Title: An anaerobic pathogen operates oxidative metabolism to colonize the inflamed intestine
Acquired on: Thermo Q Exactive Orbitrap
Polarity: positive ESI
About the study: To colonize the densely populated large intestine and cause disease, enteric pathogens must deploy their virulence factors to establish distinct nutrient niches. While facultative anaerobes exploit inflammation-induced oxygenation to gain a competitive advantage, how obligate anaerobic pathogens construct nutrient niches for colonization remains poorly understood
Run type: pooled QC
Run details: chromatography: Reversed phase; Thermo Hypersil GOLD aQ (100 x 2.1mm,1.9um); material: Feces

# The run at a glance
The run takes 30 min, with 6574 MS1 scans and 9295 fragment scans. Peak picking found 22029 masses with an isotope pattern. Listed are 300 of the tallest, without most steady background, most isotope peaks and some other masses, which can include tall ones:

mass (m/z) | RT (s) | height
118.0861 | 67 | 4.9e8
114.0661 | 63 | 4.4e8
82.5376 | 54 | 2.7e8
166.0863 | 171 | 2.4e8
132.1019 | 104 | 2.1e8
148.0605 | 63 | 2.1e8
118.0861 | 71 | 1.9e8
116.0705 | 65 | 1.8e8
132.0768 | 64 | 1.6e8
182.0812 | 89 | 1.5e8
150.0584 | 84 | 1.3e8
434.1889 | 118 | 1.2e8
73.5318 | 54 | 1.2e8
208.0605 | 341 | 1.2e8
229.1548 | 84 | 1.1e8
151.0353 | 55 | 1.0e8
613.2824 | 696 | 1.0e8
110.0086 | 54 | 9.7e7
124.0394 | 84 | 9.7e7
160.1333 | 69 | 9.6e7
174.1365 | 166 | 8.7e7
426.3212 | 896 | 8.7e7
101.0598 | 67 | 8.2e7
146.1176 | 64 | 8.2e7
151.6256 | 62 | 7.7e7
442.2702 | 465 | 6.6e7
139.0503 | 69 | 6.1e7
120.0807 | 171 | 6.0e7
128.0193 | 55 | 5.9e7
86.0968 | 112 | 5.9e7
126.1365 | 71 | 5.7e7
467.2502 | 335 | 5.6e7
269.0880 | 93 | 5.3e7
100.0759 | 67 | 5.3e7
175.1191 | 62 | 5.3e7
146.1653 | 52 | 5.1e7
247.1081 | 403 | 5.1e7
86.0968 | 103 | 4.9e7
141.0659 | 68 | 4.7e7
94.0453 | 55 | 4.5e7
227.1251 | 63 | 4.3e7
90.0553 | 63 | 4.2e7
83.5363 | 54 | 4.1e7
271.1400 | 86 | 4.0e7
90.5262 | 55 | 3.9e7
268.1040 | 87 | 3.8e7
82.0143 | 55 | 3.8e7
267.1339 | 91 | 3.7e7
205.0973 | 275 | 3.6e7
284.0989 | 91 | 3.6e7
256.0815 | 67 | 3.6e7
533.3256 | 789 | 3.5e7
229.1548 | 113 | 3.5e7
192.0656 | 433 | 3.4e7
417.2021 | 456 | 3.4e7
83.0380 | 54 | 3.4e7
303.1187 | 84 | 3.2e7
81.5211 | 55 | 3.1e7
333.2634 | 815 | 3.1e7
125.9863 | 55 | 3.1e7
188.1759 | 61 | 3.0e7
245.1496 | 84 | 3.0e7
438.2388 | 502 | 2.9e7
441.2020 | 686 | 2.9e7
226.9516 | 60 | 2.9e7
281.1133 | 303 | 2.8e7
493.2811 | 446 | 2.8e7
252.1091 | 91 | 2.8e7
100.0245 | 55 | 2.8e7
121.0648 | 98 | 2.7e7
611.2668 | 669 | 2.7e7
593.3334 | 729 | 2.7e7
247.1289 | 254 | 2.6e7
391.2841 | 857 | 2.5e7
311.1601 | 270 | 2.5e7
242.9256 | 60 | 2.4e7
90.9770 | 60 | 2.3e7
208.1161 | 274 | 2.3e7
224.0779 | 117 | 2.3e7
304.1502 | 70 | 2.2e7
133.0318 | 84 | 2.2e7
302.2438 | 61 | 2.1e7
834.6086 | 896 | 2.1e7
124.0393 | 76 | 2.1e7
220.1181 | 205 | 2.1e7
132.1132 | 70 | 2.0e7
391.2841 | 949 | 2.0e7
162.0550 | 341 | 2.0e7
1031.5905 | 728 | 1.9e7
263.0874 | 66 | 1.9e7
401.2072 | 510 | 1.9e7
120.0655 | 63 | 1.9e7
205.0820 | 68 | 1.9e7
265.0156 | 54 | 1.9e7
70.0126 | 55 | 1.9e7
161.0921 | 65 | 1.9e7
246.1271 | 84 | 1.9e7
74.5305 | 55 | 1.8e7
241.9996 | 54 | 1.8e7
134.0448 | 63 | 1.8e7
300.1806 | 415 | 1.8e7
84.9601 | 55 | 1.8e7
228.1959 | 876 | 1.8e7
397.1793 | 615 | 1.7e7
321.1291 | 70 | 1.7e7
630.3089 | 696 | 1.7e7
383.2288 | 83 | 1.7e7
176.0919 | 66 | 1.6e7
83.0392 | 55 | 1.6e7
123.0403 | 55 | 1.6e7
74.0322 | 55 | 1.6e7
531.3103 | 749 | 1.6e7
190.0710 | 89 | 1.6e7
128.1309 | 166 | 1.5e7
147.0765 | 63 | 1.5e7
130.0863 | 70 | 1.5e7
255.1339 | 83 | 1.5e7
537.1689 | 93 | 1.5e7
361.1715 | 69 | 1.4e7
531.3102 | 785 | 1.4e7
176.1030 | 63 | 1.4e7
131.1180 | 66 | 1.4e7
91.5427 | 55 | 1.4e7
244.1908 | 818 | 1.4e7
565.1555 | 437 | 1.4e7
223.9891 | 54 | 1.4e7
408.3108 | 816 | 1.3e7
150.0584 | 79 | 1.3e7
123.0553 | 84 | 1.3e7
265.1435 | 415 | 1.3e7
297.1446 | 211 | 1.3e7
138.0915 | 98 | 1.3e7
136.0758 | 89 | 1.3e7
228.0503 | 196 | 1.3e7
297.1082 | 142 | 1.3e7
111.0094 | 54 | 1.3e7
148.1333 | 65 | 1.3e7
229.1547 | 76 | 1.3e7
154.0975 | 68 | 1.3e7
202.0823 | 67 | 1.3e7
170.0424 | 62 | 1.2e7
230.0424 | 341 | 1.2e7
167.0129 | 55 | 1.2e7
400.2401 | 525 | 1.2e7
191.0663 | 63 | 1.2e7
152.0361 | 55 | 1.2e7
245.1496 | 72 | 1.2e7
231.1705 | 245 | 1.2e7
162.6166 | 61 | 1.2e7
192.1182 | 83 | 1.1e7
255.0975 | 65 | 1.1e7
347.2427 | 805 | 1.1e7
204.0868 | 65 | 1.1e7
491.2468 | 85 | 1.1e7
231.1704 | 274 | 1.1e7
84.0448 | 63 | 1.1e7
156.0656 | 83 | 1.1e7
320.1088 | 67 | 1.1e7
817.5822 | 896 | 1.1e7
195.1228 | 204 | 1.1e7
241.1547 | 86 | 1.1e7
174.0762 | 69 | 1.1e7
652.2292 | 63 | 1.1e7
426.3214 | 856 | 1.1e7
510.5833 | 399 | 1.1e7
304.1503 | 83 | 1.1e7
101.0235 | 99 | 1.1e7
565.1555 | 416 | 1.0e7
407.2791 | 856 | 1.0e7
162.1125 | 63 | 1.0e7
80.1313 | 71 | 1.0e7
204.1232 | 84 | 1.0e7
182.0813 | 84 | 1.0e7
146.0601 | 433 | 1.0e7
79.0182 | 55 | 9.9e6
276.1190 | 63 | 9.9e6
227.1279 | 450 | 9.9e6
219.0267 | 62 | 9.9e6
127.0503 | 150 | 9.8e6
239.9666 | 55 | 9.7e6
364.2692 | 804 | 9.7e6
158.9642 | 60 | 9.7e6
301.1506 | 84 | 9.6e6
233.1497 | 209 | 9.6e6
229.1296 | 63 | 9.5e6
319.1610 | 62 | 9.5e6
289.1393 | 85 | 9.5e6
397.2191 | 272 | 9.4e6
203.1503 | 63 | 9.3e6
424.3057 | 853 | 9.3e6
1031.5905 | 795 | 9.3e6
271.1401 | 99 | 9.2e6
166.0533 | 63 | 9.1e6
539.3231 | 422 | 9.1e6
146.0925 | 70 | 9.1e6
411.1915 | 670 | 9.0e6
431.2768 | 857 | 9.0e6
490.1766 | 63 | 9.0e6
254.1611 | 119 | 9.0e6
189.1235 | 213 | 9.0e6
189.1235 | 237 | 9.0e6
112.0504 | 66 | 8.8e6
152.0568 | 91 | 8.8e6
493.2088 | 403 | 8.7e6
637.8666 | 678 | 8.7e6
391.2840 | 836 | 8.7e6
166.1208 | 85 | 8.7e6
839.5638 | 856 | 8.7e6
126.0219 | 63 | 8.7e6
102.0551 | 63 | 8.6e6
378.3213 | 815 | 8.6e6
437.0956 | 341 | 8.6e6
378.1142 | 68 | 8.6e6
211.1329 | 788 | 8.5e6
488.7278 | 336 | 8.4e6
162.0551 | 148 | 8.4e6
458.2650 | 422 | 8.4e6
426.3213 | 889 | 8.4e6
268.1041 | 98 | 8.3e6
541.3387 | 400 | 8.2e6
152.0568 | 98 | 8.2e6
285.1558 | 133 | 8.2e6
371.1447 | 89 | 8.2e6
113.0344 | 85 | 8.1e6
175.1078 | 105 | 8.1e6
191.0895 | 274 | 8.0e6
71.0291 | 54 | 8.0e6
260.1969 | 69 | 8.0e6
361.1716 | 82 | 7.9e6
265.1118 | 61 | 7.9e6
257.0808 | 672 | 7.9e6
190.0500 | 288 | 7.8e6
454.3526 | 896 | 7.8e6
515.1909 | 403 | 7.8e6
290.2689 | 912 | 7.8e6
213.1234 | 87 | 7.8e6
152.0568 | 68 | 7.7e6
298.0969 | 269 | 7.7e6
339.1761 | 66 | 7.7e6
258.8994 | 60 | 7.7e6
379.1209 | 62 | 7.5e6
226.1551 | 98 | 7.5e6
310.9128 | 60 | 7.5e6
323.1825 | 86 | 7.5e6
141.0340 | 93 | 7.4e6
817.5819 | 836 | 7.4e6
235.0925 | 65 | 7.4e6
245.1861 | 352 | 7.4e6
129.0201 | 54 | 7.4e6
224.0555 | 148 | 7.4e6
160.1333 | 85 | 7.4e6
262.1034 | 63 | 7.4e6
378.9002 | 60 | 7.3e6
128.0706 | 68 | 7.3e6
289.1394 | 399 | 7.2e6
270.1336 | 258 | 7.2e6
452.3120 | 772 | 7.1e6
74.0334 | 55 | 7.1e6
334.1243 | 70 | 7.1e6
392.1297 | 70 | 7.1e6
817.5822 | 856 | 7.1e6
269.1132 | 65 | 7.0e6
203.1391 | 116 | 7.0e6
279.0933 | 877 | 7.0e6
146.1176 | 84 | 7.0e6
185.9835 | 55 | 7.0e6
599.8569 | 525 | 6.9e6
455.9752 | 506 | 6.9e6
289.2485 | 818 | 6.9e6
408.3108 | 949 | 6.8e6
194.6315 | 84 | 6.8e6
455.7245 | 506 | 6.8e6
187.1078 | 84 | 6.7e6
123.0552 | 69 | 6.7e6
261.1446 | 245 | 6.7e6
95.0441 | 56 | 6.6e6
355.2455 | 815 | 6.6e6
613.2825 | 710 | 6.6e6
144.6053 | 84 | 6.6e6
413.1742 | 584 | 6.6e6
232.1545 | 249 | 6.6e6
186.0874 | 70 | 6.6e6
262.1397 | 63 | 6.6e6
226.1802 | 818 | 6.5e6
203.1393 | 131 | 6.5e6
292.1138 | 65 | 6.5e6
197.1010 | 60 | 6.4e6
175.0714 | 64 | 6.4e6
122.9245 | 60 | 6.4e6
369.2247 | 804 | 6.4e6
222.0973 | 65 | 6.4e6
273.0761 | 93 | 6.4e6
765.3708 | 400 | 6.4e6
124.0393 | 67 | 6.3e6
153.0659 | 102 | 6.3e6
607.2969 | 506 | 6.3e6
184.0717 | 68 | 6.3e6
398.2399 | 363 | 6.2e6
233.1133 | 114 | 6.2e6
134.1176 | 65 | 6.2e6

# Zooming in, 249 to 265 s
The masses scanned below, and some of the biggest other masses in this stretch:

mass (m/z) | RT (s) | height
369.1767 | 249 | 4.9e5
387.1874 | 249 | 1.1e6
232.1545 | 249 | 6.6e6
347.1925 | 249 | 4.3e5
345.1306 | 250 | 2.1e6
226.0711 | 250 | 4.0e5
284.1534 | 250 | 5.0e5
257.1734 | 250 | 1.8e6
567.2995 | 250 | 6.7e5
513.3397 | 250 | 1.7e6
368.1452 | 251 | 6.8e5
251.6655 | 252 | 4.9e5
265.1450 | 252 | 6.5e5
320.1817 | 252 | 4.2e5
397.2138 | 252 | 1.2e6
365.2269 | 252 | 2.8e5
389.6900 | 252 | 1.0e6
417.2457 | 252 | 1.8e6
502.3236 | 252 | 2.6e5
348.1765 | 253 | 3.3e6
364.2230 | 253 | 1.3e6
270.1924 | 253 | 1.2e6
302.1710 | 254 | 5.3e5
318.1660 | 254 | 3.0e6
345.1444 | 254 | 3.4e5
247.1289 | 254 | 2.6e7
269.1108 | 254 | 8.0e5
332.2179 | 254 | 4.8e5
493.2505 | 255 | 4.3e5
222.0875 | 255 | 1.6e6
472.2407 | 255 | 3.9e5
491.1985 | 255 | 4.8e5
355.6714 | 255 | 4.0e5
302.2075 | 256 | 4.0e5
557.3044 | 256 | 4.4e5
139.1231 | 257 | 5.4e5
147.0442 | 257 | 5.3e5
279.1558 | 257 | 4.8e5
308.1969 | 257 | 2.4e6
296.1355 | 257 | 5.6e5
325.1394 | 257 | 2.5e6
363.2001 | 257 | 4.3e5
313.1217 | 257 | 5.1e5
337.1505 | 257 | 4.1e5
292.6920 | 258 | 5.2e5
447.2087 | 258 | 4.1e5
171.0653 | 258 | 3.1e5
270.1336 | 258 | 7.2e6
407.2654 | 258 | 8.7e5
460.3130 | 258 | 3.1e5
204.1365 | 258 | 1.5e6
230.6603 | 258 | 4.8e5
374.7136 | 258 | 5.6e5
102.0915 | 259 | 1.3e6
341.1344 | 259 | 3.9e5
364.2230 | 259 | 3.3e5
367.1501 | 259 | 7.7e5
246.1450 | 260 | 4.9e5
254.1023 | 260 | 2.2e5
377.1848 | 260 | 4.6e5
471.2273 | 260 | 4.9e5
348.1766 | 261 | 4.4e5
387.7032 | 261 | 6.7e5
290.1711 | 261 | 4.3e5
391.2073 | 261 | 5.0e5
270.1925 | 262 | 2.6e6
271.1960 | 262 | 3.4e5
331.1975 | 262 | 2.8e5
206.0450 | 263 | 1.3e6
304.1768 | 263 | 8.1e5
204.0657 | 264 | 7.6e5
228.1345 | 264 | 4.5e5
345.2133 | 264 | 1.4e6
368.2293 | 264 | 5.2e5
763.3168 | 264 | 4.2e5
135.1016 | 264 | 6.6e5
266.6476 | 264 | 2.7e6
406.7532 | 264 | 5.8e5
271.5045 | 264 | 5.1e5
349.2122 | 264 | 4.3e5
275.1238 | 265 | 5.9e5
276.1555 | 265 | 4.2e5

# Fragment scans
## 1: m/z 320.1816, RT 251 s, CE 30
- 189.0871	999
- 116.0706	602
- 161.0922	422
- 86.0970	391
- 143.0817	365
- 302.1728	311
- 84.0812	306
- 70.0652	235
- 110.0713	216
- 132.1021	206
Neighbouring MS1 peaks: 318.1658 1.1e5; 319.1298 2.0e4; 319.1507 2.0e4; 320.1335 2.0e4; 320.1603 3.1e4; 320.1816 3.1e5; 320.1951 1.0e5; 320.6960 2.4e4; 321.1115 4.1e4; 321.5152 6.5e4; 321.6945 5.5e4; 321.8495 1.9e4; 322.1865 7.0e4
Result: Likely formula C13H25N3O6 ([M+H]+, ion C13H26N3O6+). (p = 0.98). Likely class: Carboxylic acids and derivatives.
Possible structures for C13H25N3O6 [M+H]+ (probability): Ser-Thr-Ile, CCC(C)C(NC(=O)C(NC(=O)C(N)CO)C(C)O)C(=O)O (0.11); Ser-Thr-Leu, CC(C)CC(NC(=O)C(NC(=O)C(N)CO)C(C)O)C(=O)O (0.09); other (0.80)
Peaks: 70.0652 C4H8N+; 84.0812 C5H10N+; 86.0970 C5H12N+; 110.0713 C5H8N3+; 116.0706 C5H10NO2+; 132.1021 C6H14NO2+; 143.0817 C6H11N2O2+; 161.0922 C6H13N2O3+; 189.0871 C7H13N2O4+

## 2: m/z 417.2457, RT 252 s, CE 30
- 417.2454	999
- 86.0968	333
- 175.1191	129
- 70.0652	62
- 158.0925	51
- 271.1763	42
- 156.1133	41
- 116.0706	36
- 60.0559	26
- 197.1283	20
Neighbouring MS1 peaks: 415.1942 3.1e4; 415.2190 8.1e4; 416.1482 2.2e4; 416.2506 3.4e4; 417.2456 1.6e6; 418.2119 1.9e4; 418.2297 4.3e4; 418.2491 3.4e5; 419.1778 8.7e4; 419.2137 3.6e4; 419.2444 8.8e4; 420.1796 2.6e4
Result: Likely formula C17H32N6O6 ([M+H]+, ion C17H33N6O6+). (p = 1.00). Likely class: Polypeptides.
Peaks: 70.0652 C4H8N+; 86.0968 C5H12N+; 116.0706 C5H10NO2+; 156.1133 C7H14N3O+; 158.0925 C6H12N3O2+; 175.1191 C6H15N4O2+; 197.1283 C10H17N2O2+; 271.1763 C12H23N4O3+; 417.2454 C17H33N6O6+ precursor

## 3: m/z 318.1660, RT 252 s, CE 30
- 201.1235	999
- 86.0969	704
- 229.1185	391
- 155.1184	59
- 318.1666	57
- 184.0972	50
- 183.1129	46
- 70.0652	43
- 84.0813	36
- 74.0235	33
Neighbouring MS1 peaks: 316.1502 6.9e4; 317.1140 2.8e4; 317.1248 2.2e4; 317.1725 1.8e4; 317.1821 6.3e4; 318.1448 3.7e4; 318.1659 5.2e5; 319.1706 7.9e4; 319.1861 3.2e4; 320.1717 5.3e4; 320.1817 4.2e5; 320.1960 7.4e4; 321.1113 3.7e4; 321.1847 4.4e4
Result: Likely formula C13H23N3O6 ([M+H]+, ion C13H24N3O6+). (p = 0.98). Likely class: Polypeptides.
Possible structures for C13H23N3O6 [M+H]+ (probability): Asp-Ile-Ala, CCC(C)C(NC(=O)C(N)CC(=O)O)C(=O)NC(C)C(=O)O (0.12); Asp-Leu-Ala, CC(C)CC(NC(=O)C(N)CC(=O)O)C(=O)NC(C)C(=O)O (0.11); other (0.77)
Peaks: 70.0652 C4H8N+; 86.0969 C5H12N+; 155.1184 C8H15N2O+; 183.1129 C9H15N2O2+; 184.0972 C9H14NO3+; 201.1235 C9H17N2O3+; 229.1185 C10H17N2O4+; 318.1666 C13H24N3O6+ precursor

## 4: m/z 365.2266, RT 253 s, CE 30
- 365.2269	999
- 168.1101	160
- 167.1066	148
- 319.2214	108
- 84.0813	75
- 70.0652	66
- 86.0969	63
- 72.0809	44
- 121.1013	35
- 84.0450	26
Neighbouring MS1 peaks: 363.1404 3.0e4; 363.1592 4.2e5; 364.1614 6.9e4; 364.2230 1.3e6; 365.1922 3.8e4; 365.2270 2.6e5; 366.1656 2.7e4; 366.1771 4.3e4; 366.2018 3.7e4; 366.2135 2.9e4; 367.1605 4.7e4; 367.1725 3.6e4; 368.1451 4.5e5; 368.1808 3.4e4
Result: Ion formula probably C19H30N3O4+. The selected precursor is its M+1 isotope peak. (p = 0.68)

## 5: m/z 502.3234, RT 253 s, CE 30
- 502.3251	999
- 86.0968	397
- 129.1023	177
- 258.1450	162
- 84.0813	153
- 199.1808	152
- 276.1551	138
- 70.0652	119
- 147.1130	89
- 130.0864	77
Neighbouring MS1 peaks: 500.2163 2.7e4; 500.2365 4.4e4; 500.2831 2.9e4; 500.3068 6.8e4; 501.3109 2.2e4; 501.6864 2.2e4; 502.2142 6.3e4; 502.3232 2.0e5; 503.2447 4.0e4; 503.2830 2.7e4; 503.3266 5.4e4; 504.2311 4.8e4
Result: Likely formula C23H43N5O7 ([M+H]+, ion C23H44N5O7+). (p = 0.88). Likely class: Polypeptides.
Peaks: 70.0652 C4H8N+; 84.0813 C5H10N+; 86.0968 C5H12N+; 129.1023 C6H13N2O+; 130.0864 C6H12NO2+; 147.1130 C6H15N2O2+; 199.1808 C11H23N2O+; 258.1450 C11H20N3O4+; 276.1551 C11H22N3O5+; 502.3251 C23H44N5O7+ precursor

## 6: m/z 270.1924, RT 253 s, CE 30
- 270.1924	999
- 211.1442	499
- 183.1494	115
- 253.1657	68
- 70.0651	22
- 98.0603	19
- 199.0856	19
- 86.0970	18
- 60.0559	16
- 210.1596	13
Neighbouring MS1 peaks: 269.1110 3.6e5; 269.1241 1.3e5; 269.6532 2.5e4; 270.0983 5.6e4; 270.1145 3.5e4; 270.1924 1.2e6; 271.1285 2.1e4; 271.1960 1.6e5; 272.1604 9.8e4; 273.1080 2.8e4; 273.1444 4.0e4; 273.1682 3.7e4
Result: Likely formula C12H23N5O2 ([M+H]+, ion C12H24N5O2+). (p = 0.97). Likely class: Carboxylic acids and derivatives.
Possible structures for C12H23N5O2 [M+H]+ (probability): cyclo(L-Leu-Arg), CC(C)CC1NC(=O)C(CCCNC(=N)N)NC1=O (0.44); CCC(C)C1NC(=O)C(CCCNC(=N)N)NC1=O (in silico) (0.07); other (0.49)
Peaks: 70.0651 C4H8N+; 183.1494 C10H19N2O+; 211.1442 C11H19N2O2+; 253.1657 C12H21N4O2+; 270.1924 C12H24N5O2+ precursor

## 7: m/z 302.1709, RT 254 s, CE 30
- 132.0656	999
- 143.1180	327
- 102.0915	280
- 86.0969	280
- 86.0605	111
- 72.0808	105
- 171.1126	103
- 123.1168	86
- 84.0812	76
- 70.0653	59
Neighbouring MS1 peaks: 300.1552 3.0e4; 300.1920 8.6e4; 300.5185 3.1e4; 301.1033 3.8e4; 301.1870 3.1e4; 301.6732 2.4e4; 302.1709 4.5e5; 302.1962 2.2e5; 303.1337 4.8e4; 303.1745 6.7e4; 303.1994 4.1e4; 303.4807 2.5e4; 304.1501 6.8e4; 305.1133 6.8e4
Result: The ion is C13H24N3O5+. (p = 1.00). Likely class: Carboxylic acids and derivatives. Possibly formed in the source.
Peaks: 70.0653 C4H8N+; 72.0808 C4H10N+; 84.0812 C5H10N+; 86.0605 C4H8NO+; 86.0969 C5H12N+; 102.0915 C5H12NO+; 123.1168 C9H15+; 132.0656 C5H10NO3+; 143.1180 C7H15N2O+; 171.1126 C8H15N2O2+

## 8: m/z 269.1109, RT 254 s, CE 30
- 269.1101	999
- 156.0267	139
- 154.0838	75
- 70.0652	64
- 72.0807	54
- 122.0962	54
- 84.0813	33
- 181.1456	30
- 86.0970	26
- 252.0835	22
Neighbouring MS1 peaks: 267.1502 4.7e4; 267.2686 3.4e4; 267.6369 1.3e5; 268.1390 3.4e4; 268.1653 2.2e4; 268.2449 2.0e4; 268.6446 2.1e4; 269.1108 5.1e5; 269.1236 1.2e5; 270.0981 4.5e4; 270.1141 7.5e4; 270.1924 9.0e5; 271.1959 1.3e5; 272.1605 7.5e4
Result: Likely formula C10H18N2O5 ([M+Na]+, ion C10H18N2NaO5+). (p = 0.99).
Peaks: 70.0652 C4H8N+; 72.0807 C4H10N+; 84.0813 C5H10N+; 86.0970 C5H12N+; 122.0962 C8H12N+; 154.0838 C6H13NNaO2+; 156.0267 C4H7NNaO4+; 269.1101 C10H18N2NaO5+ precursor

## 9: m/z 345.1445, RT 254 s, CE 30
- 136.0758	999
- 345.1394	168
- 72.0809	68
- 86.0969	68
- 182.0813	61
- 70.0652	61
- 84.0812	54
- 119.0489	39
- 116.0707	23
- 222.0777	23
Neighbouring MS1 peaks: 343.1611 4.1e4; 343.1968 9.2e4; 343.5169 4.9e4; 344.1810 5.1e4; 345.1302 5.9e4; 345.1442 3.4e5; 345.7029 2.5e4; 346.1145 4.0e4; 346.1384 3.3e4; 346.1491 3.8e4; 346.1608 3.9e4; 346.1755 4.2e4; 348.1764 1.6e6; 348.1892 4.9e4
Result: Level 3: C18H20N2O5 | [M+H]+ | Tyr-Tyr or isomer | NC(Cc1ccc(O)cc1)C(O)=NC(Cc1ccc(O)cc1)C(=O)O. Class: Organic acids and derivatives / Carboxylic acids and derivatives.
Peaks: 119.0489 C8H7O+; 136.0758 C8H10NO+; 182.0813 C9H12NO3+

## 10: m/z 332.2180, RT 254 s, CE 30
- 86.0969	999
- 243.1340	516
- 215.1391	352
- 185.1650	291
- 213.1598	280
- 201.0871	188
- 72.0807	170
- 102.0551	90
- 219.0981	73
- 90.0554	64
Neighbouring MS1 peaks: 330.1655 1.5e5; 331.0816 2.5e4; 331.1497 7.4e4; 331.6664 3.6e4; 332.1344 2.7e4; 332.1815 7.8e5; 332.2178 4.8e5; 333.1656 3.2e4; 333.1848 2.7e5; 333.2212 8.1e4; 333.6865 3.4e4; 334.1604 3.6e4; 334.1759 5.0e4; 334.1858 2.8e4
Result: Likely formula C15H29N3O5 ([M+H]+, ion C15H30N3O5+). (p = 0.96). Likely class: Polypeptides.
Possible structures for C15H29N3O5 [M+H]+ (probability): Leu-Val-Thr, CC(C)CC(N)C(=O)NC(C(=O)NC(C(=O)O)C(C)O)C(C)C (0.09); Val-Leu-Thr, CC(C)CC(NC(=O)C(N)C(C)C)C(=O)NC(C(=O)O)C(C)O (0.05); Ile-Val-Thr, CCC(C)C(N)C(=O)NC(C(=O)NC(C(=O)O)C(C)O)C(C)C (0.04); other (0.82)
Peaks: 72.0807 C4H10N+; 86.0969 C5H12N+; 90.0554 C3H8NO2+; 102.0551 C4H8NO2+; 185.1650 C10H21N2O+; 201.0871 C8H13N2O4+; 213.1598 C11H21N2O2+; 215.1391 C10H19N2O3+; 219.0981 C8H15N2O5+; 243.1340 C11H19N2O4+

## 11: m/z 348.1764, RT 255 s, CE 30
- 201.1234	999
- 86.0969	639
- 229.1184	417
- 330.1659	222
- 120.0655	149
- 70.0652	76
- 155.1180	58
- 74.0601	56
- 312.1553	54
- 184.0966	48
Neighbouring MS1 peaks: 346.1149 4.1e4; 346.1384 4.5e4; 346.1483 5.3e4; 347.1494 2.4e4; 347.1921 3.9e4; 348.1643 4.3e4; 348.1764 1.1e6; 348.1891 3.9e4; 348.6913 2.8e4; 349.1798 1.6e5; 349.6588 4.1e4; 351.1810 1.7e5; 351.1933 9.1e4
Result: Likely formula C14H25N3O7 ([M+H]+, ion C14H26N3O7+). (p = 0.98).
Possible structures for C14H25N3O7 [M+H]+ (probability): Asp-Leu-Thr, CC(C)CC(NC(=O)C(N)CC(=O)O)C(=O)NC(C(=O)O)C(C)O (0.20); Asp-Ile-Thr, CCC(C)C(NC(=O)C(N)CC(=O)O)C(=O)NC(C(=O)O)C(C)O (0.13); other (0.67)
Peaks: 70.0652 C4H8N+; 74.0601 C3H8NO+; 86.0969 C5H12N+; 120.0655 C4H10NO3+; 155.1180 C8H15N2O+; 184.0966 C9H14NO3+; 201.1234 C9H17N2O3+; 229.1184 C10H17N2O4+; 312.1553 C14H22N3O5+; 330.1659 C14H24N3O6+

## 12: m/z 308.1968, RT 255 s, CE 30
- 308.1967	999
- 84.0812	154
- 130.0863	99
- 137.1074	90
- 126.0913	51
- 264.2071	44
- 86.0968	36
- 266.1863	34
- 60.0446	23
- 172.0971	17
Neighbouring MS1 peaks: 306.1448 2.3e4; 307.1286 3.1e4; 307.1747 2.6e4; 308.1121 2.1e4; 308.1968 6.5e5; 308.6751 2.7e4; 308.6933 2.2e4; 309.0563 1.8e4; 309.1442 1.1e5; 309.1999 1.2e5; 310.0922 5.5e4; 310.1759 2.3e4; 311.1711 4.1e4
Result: The ion is C16H26N3O3+. (p = 1.00). Likely class: Carboxylic acids and derivatives.
Possible structures for C16H25N3O3 [M+H]+ (probability): CC(=O)NC(CCCCn1c(C)nc2c1CCCC2)C(=O)O (in silico) (0.09); CC(=O)NC(CCCCn1ccnc1C1CCCC1)C(=O)O (in silico) (0.04); other (0.87)
Peaks: 60.0446 C2H6NO+; 84.0812 C5H10N+; 86.0968 C5H12N+; 126.0913 C7H12NO+; 130.0863 C6H12NO2+; 137.1074 C8H13N2+; 172.0971 C8H14NO3+; 264.2071 C15H26N3O+; 266.1863 C14H24N3O2+; 308.1967 C16H26N3O3+ precursor

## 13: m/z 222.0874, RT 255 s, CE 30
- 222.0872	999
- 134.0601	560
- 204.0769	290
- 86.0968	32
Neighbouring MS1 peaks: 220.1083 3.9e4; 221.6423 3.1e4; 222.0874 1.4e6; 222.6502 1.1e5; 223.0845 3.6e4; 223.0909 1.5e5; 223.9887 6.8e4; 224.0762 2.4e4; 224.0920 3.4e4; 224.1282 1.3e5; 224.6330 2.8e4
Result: The ion is C10H12N3O3+. (p = 0.99).
Peaks: 134.0601 C8H8NO+; 204.0769 C10H10N3O2+; 222.0872 C10H12N3O3+ precursor

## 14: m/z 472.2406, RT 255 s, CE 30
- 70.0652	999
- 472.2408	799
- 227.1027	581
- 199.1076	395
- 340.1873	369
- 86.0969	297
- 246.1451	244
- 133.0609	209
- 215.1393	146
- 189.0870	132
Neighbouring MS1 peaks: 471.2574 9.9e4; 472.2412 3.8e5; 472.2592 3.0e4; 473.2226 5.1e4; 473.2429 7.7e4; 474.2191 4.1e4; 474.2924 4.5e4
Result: Likely formula C20H33N5O8 ([M+H]+, ion C20H34N5O8+). (p = 0.97). Likely class: Polypeptides.
Possible structures for C20H33N5O8 [M+H]+ (probability): CCC(C)C(NC(=O)C(CCC(=O)O)NC(=O)C1CCCN1)C(=O)NC(CC(N)=O)C(=O)O (in silico) (0.08); CC(C)CC(NC(=O)C(CCC(=O)O)NC(=O)C1CCCN1)C(=O)NC(CC(N)=O)C(=O)O (in silico) (0.07); other (0.85)
Peaks: 70.0652 C4H8N+; 86.0969 C5H12N+; 133.0609 C4H9N2O3+; 189.0870 C7H13N2O4+; 199.1076 C9H15N2O3+; 215.1393 C10H19N2O3+; 227.1027 C10H15N2O4+; 246.1451 C10H20N3O4+; 340.1873 C16H26N3O5+; 472.2408 C20H34N5O8+ precursor

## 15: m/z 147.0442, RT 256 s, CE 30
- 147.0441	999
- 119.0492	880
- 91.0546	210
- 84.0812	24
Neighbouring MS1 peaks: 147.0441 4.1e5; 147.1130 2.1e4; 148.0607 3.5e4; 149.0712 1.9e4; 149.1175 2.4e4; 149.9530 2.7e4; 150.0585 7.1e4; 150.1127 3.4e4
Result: The ion is C9H7O2+. (p = 0.99).
Peaks: 91.0546 C7H7+; 119.0492 C8H7O+; 147.0441 C9H7O2+ precursor

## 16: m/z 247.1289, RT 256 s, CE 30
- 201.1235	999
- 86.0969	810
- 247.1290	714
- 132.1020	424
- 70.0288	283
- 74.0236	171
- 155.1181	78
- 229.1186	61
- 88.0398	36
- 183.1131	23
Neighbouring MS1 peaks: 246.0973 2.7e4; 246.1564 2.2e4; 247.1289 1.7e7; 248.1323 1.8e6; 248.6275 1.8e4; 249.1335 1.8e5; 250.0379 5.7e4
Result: Appears at about the same time as scan 8, and together they fit one molecule, C10H18N2O5, as [M+Na]+ there and [M+H]+ here. So this ion is probably C10H19N2O5+.
Peaks: 70.0288 C3H4NO+; 74.0236 C2H4NO2+; 86.0969 C5H12N+; 132.1020 C6H14NO2+; 155.1181 C8H15N2O+; 201.1235 C9H17N2O3+; 229.1186 C10H17N2O4+; 247.1290 C10H19N2O5+ precursor

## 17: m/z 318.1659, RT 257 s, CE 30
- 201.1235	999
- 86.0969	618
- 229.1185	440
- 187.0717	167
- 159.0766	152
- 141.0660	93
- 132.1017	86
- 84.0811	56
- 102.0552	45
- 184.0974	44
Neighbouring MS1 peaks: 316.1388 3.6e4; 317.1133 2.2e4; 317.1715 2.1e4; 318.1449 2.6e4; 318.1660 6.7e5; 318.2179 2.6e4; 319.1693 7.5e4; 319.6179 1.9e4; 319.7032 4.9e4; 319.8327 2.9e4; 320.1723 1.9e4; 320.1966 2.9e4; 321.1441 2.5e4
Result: Likely formula C13H23N3O6 ([M+H]+, ion C13H24N3O6+). (p = 0.97).
Peaks: 84.0811 C5H10N+; 86.0969 C5H12N+; 102.0552 C4H8NO2+; 132.1017 C6H14NO2+; 141.0660 C6H9N2O2+; 159.0766 C6H11N2O3+; 184.0974 C9H14NO3+; 187.0717 C7H11N2O4+; 201.1235 C9H17N2O3+; 229.1185 C10H17N2O4+

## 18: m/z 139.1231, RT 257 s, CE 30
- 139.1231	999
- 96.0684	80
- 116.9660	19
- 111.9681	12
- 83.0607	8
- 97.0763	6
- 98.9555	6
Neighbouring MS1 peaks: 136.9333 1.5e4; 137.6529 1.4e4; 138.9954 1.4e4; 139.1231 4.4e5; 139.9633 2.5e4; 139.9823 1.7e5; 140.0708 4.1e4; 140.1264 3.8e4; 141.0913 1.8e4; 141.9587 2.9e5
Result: The ion is C8H15N2+. (p = 0.99).
Possible structures (probability): C4mim, CCCCn1cc[n+](C)c1 as [M]+ (0.22); 1-methyl-5-(2-methylpropyl)imidazole, CC(C)Cc1cncn1C as [M+H]+ (0.13); other (0.65)
Peaks: 83.0607 C4H7N2+; 97.0763 C5H9N2+; 139.1231 C8H15N2+ precursor

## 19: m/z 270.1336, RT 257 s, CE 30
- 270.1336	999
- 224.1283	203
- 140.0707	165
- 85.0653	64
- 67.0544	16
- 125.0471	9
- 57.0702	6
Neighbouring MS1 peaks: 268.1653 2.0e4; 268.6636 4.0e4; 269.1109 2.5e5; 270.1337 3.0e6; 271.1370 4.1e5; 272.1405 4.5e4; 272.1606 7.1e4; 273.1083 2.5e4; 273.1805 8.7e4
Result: Ion formula probably C13H20NO5+. (p = 0.53).
Peaks: 67.0544 C5H7+; 85.0653 C5H9O+; 140.0707 C7H10NO2+; 224.1283 C12H18NO3+; 270.1336 C13H20NO5+ precursor

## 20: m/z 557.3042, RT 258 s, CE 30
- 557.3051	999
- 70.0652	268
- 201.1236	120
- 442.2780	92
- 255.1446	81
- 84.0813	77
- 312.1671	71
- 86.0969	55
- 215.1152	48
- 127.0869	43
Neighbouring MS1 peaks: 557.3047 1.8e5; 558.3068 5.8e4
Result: Likely formula C23H40N8O8 ([M+H]+, ion C23H41N8O8+). (p = 0.99). Likely class: Polypeptides.
Peaks: 70.0652 C4H8N+; 84.0813 C5H10N+; 86.0969 C5H12N+; 127.0869 C6H11N2O+; 201.1236 C9H17N2O3+; 312.1671 C13H22N5O4+; 442.2780 C19H36N7O5+; 557.3051 C23H41N8O8+ precursor

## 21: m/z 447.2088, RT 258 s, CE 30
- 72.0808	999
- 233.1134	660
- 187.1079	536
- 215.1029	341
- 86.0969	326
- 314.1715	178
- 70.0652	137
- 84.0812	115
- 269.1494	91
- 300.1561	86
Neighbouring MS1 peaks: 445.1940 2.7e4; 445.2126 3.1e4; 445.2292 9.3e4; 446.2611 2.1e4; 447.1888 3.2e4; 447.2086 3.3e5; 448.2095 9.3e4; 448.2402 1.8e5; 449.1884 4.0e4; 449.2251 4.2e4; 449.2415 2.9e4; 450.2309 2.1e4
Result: Likely formula C18H30N4O9 ([M+H]+, ion C18H31N4O9+). (p = 0.99). Likely class: Polypeptides.
Peaks: 70.0652 C4H8N+; 72.0808 C4H10N+; 84.0812 C5H10N+; 86.0969 C5H12N+; 187.1079 C8H15N2O3+; 215.1029 C9H15N2O4+; 233.1134 C9H17N2O5+; 269.1494 C13H21N2O4+; 300.1561 C13H22N3O5+; 314.1715 C14H24N3O5+

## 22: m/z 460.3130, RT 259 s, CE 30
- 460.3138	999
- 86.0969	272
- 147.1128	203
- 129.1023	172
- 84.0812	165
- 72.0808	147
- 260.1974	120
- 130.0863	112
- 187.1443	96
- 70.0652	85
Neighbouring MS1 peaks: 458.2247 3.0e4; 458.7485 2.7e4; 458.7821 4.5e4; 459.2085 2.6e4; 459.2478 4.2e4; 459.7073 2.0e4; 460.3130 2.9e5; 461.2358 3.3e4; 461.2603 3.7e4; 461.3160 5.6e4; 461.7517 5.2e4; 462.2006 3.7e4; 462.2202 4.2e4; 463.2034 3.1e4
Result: Likely formula C21H41N5O6 ([M+H]+, ion C21H42N5O6+). (p = 0.90).
Possible structures for C21H41N5O6 [M+H]+ (probability): CC(C)CC(N)C(=O)NC(C(=O)NC(C(=O)NC(CCCCN)C(=O)O)C(C)C)C(C)O (in silico) (0.06); CC(C)CC(NC(=O)C(NC(=O)C(N)C(C)C)C(C)O)C(=O)NC(CCCCN)C(=O)O (in silico) (0.04); other (0.90)
Peaks: 70.0652 C4H8N+; 72.0808 C4H10N+; 84.0812 C5H10N+; 86.0969 C5H12N+; 129.1023 C6H13N2O+; 130.0863 C6H12NO2+; 147.1128 C6H15N2O2+; 187.1443 C9H19N2O2+; 260.1974 C12H26N3O3+; 460.3138 C21H42N5O6+ precursor

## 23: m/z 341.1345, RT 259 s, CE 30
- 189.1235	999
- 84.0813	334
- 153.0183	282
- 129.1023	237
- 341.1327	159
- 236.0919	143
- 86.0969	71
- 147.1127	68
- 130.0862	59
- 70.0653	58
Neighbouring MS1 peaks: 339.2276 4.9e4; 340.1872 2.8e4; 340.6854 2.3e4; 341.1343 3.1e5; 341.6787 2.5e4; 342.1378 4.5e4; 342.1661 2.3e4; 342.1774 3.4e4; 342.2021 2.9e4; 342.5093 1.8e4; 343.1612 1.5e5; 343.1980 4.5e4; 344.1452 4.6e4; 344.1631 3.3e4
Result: Likely formula C15H20N2O7 ([M+H]+, ion C15H21N2O7+). (p = 1.00). Likely class: Carboxylic acids and derivatives.
Peaks: 70.0653 C4H8N+; 84.0813 C5H10N+; 86.0969 C5H12N+; 129.1023 C6H13N2O+; 130.0862 C6H12NO2+; 147.1127 C6H15N2O2+; 153.0183 C7H5O4+; 189.1235 C8H17N2O3+; 236.0919 C12H14NO4+; 341.1327 C15H21N2O7+ precursor

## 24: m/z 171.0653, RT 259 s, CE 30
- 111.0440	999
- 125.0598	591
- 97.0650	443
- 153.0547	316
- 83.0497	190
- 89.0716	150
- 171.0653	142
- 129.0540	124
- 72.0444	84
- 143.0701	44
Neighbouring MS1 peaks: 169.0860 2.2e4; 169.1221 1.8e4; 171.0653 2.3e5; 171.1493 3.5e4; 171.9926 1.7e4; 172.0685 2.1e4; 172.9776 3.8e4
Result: Likely formula C8H10O4 ([M+H]+, ion C8H11O4+). (p = 0.85).
Peaks: 83.0497 C5H7O+; 97.0650 C6H9O+; 111.0440 C6H7O2+; 125.0598 C7H9O2+; 129.0540 C6H9O3+; 143.0701 C7H11O3+; 153.0547 C8H9O3+; 171.0653 C8H11O4+ precursor

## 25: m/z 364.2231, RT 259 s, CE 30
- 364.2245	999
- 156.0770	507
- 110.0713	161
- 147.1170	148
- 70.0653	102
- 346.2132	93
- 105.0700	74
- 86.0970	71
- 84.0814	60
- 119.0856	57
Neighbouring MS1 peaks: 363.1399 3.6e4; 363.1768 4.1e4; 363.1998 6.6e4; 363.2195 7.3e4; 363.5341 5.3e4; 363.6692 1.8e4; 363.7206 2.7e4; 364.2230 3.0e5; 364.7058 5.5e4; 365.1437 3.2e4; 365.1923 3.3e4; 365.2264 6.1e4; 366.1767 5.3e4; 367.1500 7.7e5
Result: Ion formula probably C19H30N3O4+. (p = 0.52).
Peaks: 70.0653 C4H8N+; 84.0814 C5H10N+; 86.0970 C5H12N+; 105.0700 C8H9+; 110.0713 C5H8N3+; 119.0856 C9H11+; 147.1170 C11H15+; 156.0770 C6H10N3O2+; 346.2132 C19H28N3O3+; 364.2245 C19H30N3O4+ precursor

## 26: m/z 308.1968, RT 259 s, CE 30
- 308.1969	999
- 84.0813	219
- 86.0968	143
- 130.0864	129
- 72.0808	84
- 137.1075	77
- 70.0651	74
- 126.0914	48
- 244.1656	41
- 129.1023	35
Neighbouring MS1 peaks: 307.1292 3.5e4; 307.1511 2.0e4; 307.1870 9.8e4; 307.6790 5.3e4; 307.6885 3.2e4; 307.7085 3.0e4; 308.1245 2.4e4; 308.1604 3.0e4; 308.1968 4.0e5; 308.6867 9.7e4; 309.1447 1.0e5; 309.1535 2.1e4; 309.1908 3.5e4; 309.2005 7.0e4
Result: The ion is C16H26N3O3+. (p = 1.00). Likely class: Carboxylic acids and derivatives.
Possible structures for C16H25N3O3 [M+H]+ (probability): CC(=O)NC(CCCCn1c(C)nc2c1CCCC2)C(=O)O (in silico) (0.09); CC(=O)NC(CCCCn1ccnc1C1CCCC1)C(=O)O (in silico) (0.04); other (0.87)
Peaks: 70.0651 C4H8N+; 72.0808 C4H10N+; 84.0813 C5H10N+; 86.0968 C5H12N+; 126.0914 C7H12NO+; 129.1023 C6H13N2O+; 130.0864 C6H12NO2+; 137.1075 C8H13N2+; 244.1656 C11H22N3O3+; 308.1969 C16H26N3O3+ precursor

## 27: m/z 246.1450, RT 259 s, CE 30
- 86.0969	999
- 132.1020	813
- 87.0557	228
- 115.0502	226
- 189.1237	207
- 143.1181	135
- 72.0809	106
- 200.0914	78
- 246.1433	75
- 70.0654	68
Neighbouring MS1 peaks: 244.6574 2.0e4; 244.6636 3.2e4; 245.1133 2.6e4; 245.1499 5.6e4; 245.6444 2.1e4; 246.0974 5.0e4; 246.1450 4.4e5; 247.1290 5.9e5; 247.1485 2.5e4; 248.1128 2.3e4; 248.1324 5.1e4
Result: The ion is C10H20N3O4+. (p = 1.00). Likely class: Carboxylic acids and derivatives.
Peaks: 70.0654 C4H8N+; 72.0809 C4H10N+; 86.0969 C5H12N+; 87.0557 C3H7N2O+; 115.0502 C4H7N2O2+; 132.1020 C6H14NO2+; 143.1181 C7H15N2O+; 189.1237 C8H17N2O3+; 200.0914 C9H14NO4+; 246.1433 C10H20N3O4+ precursor

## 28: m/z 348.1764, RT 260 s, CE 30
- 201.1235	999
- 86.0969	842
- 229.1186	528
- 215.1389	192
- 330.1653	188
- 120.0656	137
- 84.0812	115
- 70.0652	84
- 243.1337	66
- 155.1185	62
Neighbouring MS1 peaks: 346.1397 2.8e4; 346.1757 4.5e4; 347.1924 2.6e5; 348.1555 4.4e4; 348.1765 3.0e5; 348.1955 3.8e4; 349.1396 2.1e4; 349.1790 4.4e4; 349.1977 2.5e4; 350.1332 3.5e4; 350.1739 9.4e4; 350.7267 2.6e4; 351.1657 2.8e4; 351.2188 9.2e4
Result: Likely formula C14H25N3O7 ([M+H]+, ion C14H26N3O7+). (p = 0.97).
Possible structures for C14H25N3O7 [M+H]+ (probability): Asp-Leu-Thr, CC(C)CC(NC(=O)C(N)CC(=O)O)C(=O)NC(C(=O)O)C(C)O (0.20); Asp-Ile-Thr, CCC(C)C(NC(=O)C(N)CC(=O)O)C(=O)NC(C(=O)O)C(C)O (0.13); other (0.67)
Peaks: 70.0652 C4H8N+; 84.0812 C5H10N+; 86.0969 C5H12N+; 120.0656 C4H10NO3+; 155.1185 C8H15N2O+; 201.1235 C9H17N2O3+; 215.1389 C10H19N2O3+; 229.1186 C10H17N2O4+; 243.1337 C11H19N2O4+; 330.1653 C14H24N3O6+

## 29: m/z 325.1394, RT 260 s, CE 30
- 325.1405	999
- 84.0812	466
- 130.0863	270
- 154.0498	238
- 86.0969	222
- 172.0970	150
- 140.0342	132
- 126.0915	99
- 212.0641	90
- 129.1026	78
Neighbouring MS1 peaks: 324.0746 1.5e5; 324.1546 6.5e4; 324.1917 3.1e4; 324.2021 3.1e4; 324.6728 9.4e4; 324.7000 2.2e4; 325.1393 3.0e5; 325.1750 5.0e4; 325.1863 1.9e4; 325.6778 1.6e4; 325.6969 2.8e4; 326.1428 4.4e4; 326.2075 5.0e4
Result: Level 4: C15H20N2O6 | [M+H]+.
Peaks: 84.0812 C5H10N+; 86.0969 C5H12N+; 126.0915 C7H12NO+; 129.1026 C6H13N2O+; 130.0863 C6H12NO2+; 140.0342 C6H6NO3+; 154.0498 C7H8NO3+; 172.0970 C8H14NO3+; 325.1405 C15H21N2O6+ precursor

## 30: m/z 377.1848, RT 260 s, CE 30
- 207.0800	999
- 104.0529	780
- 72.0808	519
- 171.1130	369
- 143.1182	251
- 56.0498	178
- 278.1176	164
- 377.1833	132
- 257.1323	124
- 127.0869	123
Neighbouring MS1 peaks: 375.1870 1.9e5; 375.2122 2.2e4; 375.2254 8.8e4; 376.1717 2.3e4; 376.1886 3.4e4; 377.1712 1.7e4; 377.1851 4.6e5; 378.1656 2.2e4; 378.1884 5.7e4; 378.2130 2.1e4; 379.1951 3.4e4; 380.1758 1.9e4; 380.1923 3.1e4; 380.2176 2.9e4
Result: Likely formula C15H28N4O5S ([M+H]+, ion C15H29N4O5S+). (p = 0.96). Likely class: Polypeptides.
Possible structures for C15H28N4O5S [M+H]+ (probability): CSCCC(NC(=O)C(C)NC(=O)C(N)C(C)C)C(=O)NCC(=O)O (in silico) (0.10); other (0.90)
Peaks: 56.0498 C3H6N+; 72.0808 C4H10N+; 104.0529 C4H10NS+; 127.0869 C6H11N2O+; 143.1182 C7H15N2O+; 171.1130 C8H15N2O2+; 257.1323 C12H21N2O2S+; 278.1176 C10H20N3O4S+; 377.1833 C15H29N4O5S+ precursor

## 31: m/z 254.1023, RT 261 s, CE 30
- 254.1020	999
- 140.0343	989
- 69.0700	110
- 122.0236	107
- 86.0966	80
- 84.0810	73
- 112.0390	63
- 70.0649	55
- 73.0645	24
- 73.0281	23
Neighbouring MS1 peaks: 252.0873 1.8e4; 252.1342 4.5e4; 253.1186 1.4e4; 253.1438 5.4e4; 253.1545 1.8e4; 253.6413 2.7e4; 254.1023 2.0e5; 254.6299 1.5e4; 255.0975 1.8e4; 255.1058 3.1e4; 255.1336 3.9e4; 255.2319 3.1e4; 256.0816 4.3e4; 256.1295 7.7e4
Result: Likely formula C12H15NO5 ([M+H]+, ion C12H16NO5+). (p = 0.92).
Peaks: 69.0700 C5H9+; 70.0649 C4H8N+; 84.0810 C5H10N+; 86.0966 C5H12N+; 112.0390 C5H6NO2+; 122.0236 C6H4NO2+; 140.0343 C6H6NO3+; 254.1020 C12H16NO5+ precursor

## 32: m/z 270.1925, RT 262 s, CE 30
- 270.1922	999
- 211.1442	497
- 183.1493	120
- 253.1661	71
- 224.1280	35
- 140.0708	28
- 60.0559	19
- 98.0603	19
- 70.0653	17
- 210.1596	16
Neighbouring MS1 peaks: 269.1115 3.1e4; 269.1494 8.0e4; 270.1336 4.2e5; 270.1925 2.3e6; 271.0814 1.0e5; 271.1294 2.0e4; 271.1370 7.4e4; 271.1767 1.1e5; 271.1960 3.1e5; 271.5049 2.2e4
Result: Likely formula C12H23N5O2 ([M+H]+, ion C12H24N5O2+). (p = 0.96). Likely class: Carboxylic acids and derivatives.
Possible structures for C12H23N5O2 [M+H]+ (probability): cyclo(L-Leu-Arg), CC(C)CC1NC(=O)C(CCCNC(=N)N)NC1=O (0.44); CCC(C)C1NC(=O)C(CCCNC(=N)N)NC1=O (in silico) (0.07); other (0.49)
Peaks: 140.0708 C7H10NO2+; 183.1493 C10H19N2O+; 211.1442 C11H19N2O2+; 253.1661 C12H21N4O2+; 270.1922 C12H24N5O2+ precursor

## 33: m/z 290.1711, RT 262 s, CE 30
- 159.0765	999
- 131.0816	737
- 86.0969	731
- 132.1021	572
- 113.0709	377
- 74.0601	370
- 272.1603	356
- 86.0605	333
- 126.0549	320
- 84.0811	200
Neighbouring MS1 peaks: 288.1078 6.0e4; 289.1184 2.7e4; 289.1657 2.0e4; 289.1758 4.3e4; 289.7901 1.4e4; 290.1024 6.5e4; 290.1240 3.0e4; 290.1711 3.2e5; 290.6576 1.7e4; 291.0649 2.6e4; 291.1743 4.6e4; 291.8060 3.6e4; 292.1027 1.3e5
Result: Likely formula C12H23N3O5 ([M+H]+, ion C12H24N3O5+). (p = 0.96). Likely class: Carboxylic acids and derivatives.
Possible structures for C12H23N3O5 [M+H]+ (probability): Gly-Thr-Leu, CC(C)CC(NC(=O)C(NC(=O)CN)C(C)O)C(=O)O (0.12); Ser-Ala-Leu, CC(C)CC(NC(=O)C(C)NC(=O)C(N)CO)C(=O)O (0.03); other (0.85)
Peaks: 74.0601 C3H8NO+; 84.0811 C5H10N+; 86.0605 C4H8NO+; 86.0969 C5H12N+; 113.0709 C5H9N2O+; 126.0549 C6H8NO2+; 131.0816 C5H11N2O2+; 132.1021 C6H14NO2+; 159.0765 C6H11N2O3+; 272.1603 C12H22N3O4+

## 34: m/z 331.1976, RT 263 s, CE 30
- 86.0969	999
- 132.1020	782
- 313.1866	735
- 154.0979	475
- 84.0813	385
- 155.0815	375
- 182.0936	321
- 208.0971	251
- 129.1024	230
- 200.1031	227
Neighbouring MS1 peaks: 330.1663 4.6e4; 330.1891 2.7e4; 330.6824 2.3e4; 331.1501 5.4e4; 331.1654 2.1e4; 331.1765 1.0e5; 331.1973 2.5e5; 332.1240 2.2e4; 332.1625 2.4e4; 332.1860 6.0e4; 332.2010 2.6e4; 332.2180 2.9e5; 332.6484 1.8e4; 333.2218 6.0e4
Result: Likely formula C14H26N4O5 ([M+H]+, ion C14H27N4O5+). (p = 0.99).
Possible structures for C14H26N4O5 [M+H]+ (probability): Gln-Ala-Leu, CC(C)CC(NC(=O)C(C)NC(=O)C(N)CCC(N)=O)C(=O)O (0.11); other (0.89)
Peaks: 84.0813 C5H10N+; 86.0969 C5H12N+; 129.1024 C6H13N2O+; 132.1020 C6H14NO2+; 154.0979 C7H12N3O+; 155.0815 C7H11N2O2+; 182.0936 C10H14O3+•; 200.1031 C8H14N3O3+; 208.0971 C11H14NO3+; 313.1866 C14H25N4O4+

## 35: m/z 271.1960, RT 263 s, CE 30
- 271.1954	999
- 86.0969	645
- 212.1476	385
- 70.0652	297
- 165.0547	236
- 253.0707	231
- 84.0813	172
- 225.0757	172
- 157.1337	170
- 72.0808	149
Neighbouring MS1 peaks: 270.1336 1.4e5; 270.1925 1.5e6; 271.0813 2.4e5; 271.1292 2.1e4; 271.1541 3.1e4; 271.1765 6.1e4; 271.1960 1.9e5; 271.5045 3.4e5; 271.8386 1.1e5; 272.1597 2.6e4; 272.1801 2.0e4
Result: The ion is C12H24N5O2+. The selected precursor is its M+1 isotope peak. The spectrum may be mixed.

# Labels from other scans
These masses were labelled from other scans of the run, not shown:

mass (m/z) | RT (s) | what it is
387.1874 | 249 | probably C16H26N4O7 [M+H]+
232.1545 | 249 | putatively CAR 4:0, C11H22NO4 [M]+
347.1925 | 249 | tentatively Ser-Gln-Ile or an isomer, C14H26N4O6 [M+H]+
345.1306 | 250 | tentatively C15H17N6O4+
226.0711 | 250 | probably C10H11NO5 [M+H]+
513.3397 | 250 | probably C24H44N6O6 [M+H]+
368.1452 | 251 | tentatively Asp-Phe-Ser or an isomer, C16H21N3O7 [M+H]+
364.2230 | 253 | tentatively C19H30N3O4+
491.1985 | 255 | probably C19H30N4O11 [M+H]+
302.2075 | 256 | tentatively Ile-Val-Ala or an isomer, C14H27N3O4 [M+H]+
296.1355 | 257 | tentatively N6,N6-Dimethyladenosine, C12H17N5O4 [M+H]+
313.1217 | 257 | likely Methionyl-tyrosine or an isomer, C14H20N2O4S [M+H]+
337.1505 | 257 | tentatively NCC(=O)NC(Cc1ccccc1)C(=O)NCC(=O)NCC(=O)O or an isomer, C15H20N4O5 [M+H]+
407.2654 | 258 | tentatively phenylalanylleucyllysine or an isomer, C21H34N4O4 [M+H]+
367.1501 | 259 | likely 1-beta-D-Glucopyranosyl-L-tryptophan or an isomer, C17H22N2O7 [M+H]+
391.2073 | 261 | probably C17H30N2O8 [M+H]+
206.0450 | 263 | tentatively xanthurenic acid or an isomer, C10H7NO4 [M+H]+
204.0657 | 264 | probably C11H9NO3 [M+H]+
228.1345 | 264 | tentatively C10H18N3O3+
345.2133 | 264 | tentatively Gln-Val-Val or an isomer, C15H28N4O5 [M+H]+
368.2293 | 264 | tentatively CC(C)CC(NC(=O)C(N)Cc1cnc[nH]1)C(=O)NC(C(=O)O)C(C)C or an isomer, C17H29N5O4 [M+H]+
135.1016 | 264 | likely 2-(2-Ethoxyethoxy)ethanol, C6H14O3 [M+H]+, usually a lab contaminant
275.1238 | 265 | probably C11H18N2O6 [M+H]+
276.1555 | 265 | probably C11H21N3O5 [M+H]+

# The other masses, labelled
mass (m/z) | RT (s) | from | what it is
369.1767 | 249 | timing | probably [M+H-H2O]+ of the molecule that gives 387.1874 (C16H26N4O7)
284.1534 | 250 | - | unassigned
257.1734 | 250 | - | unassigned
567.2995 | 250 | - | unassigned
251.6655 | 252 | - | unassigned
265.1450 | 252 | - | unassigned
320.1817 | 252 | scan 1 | probably C13H25N3O6 [M+H]+
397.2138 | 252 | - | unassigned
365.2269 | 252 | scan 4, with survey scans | probably an isotope peak of 364.2230
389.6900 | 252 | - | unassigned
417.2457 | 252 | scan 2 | probably C17H32N6O6 [M+H]+
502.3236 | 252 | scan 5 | probably C23H43N5O7 [M+H]+
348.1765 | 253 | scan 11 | probably C14H25N3O7 [M+H]+
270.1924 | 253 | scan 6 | probably C12H23N5O2 [M+H]+
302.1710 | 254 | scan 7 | C13H24N3O5+
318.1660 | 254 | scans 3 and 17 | probably C13H23N3O6 [M+H]+
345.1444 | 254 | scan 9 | tentatively Tyr-Tyr or an isomer, C18H20N2O5 [M+H]+
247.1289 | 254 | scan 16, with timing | probably [M+H]+ of the molecule that gives 269.1108 (C10H18N2O5)
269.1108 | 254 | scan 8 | probably C10H18N2O5 [M+Na]+
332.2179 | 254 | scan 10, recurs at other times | probably C15H29N3O5 [M+H]+ (perhaps background, or a peak's tail)
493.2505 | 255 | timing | probably [2M+H]+ of the molecule that gives 269.1108 (C10H18N2O5)
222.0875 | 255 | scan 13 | C10H12N3O3+
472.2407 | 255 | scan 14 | probably C20H33N5O8 [M+H]+
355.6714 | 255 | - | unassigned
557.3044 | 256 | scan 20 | probably C23H40N8O8 [M+H]+
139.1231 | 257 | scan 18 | C8H15N2+
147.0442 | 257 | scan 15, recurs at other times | C9H7O2+ (perhaps background, or a peak's tail)
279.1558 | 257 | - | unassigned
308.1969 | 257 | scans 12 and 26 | C16H26N3O3+
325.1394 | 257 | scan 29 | probably C15H20N2O6 [M+H]+
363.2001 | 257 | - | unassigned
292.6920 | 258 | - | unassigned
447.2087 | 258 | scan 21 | probably C18H30N4O9 [M+H]+
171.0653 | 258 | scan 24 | probably C8H10O4 [M+H]+
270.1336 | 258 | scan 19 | tentatively C13H20NO5+
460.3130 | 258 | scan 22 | probably C21H41N5O6 [M+H]+
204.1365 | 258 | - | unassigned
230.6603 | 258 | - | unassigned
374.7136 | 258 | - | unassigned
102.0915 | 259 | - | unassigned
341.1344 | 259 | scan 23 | probably C15H20N2O7 [M+H]+
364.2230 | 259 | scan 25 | tentatively C19H30N3O4+
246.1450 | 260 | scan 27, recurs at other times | C10H20N3O4+ (perhaps background, or a peak's tail)
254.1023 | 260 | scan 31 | probably C12H15NO5 [M+H]+
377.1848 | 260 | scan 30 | probably C15H28N4O5S [M+H]+
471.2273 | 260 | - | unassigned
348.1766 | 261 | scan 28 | probably C14H25N3O7 [M+H]+
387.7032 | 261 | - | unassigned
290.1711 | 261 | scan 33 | probably C12H23N3O5 [M+H]+
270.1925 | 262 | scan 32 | probably C12H23N5O2 [M+H]+
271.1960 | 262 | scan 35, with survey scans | probably an isotope peak of 270.1925
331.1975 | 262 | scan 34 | probably C14H26N4O5 [M+H]+
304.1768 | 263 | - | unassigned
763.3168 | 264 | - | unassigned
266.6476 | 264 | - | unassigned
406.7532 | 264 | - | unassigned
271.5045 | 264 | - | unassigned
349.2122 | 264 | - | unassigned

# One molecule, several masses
- At 249 s, 2 masses probably come from one molecule, C16H26N4O7: 387.1874 [M+H]+ and 369.1767 [M+H-H2O]+.
- At 254 s, 3 masses probably come from one molecule, C10H18N2O5: 269.1108 [M+Na]+, 247.1289 [M+H]+ and 493.2505 [2M+H]+.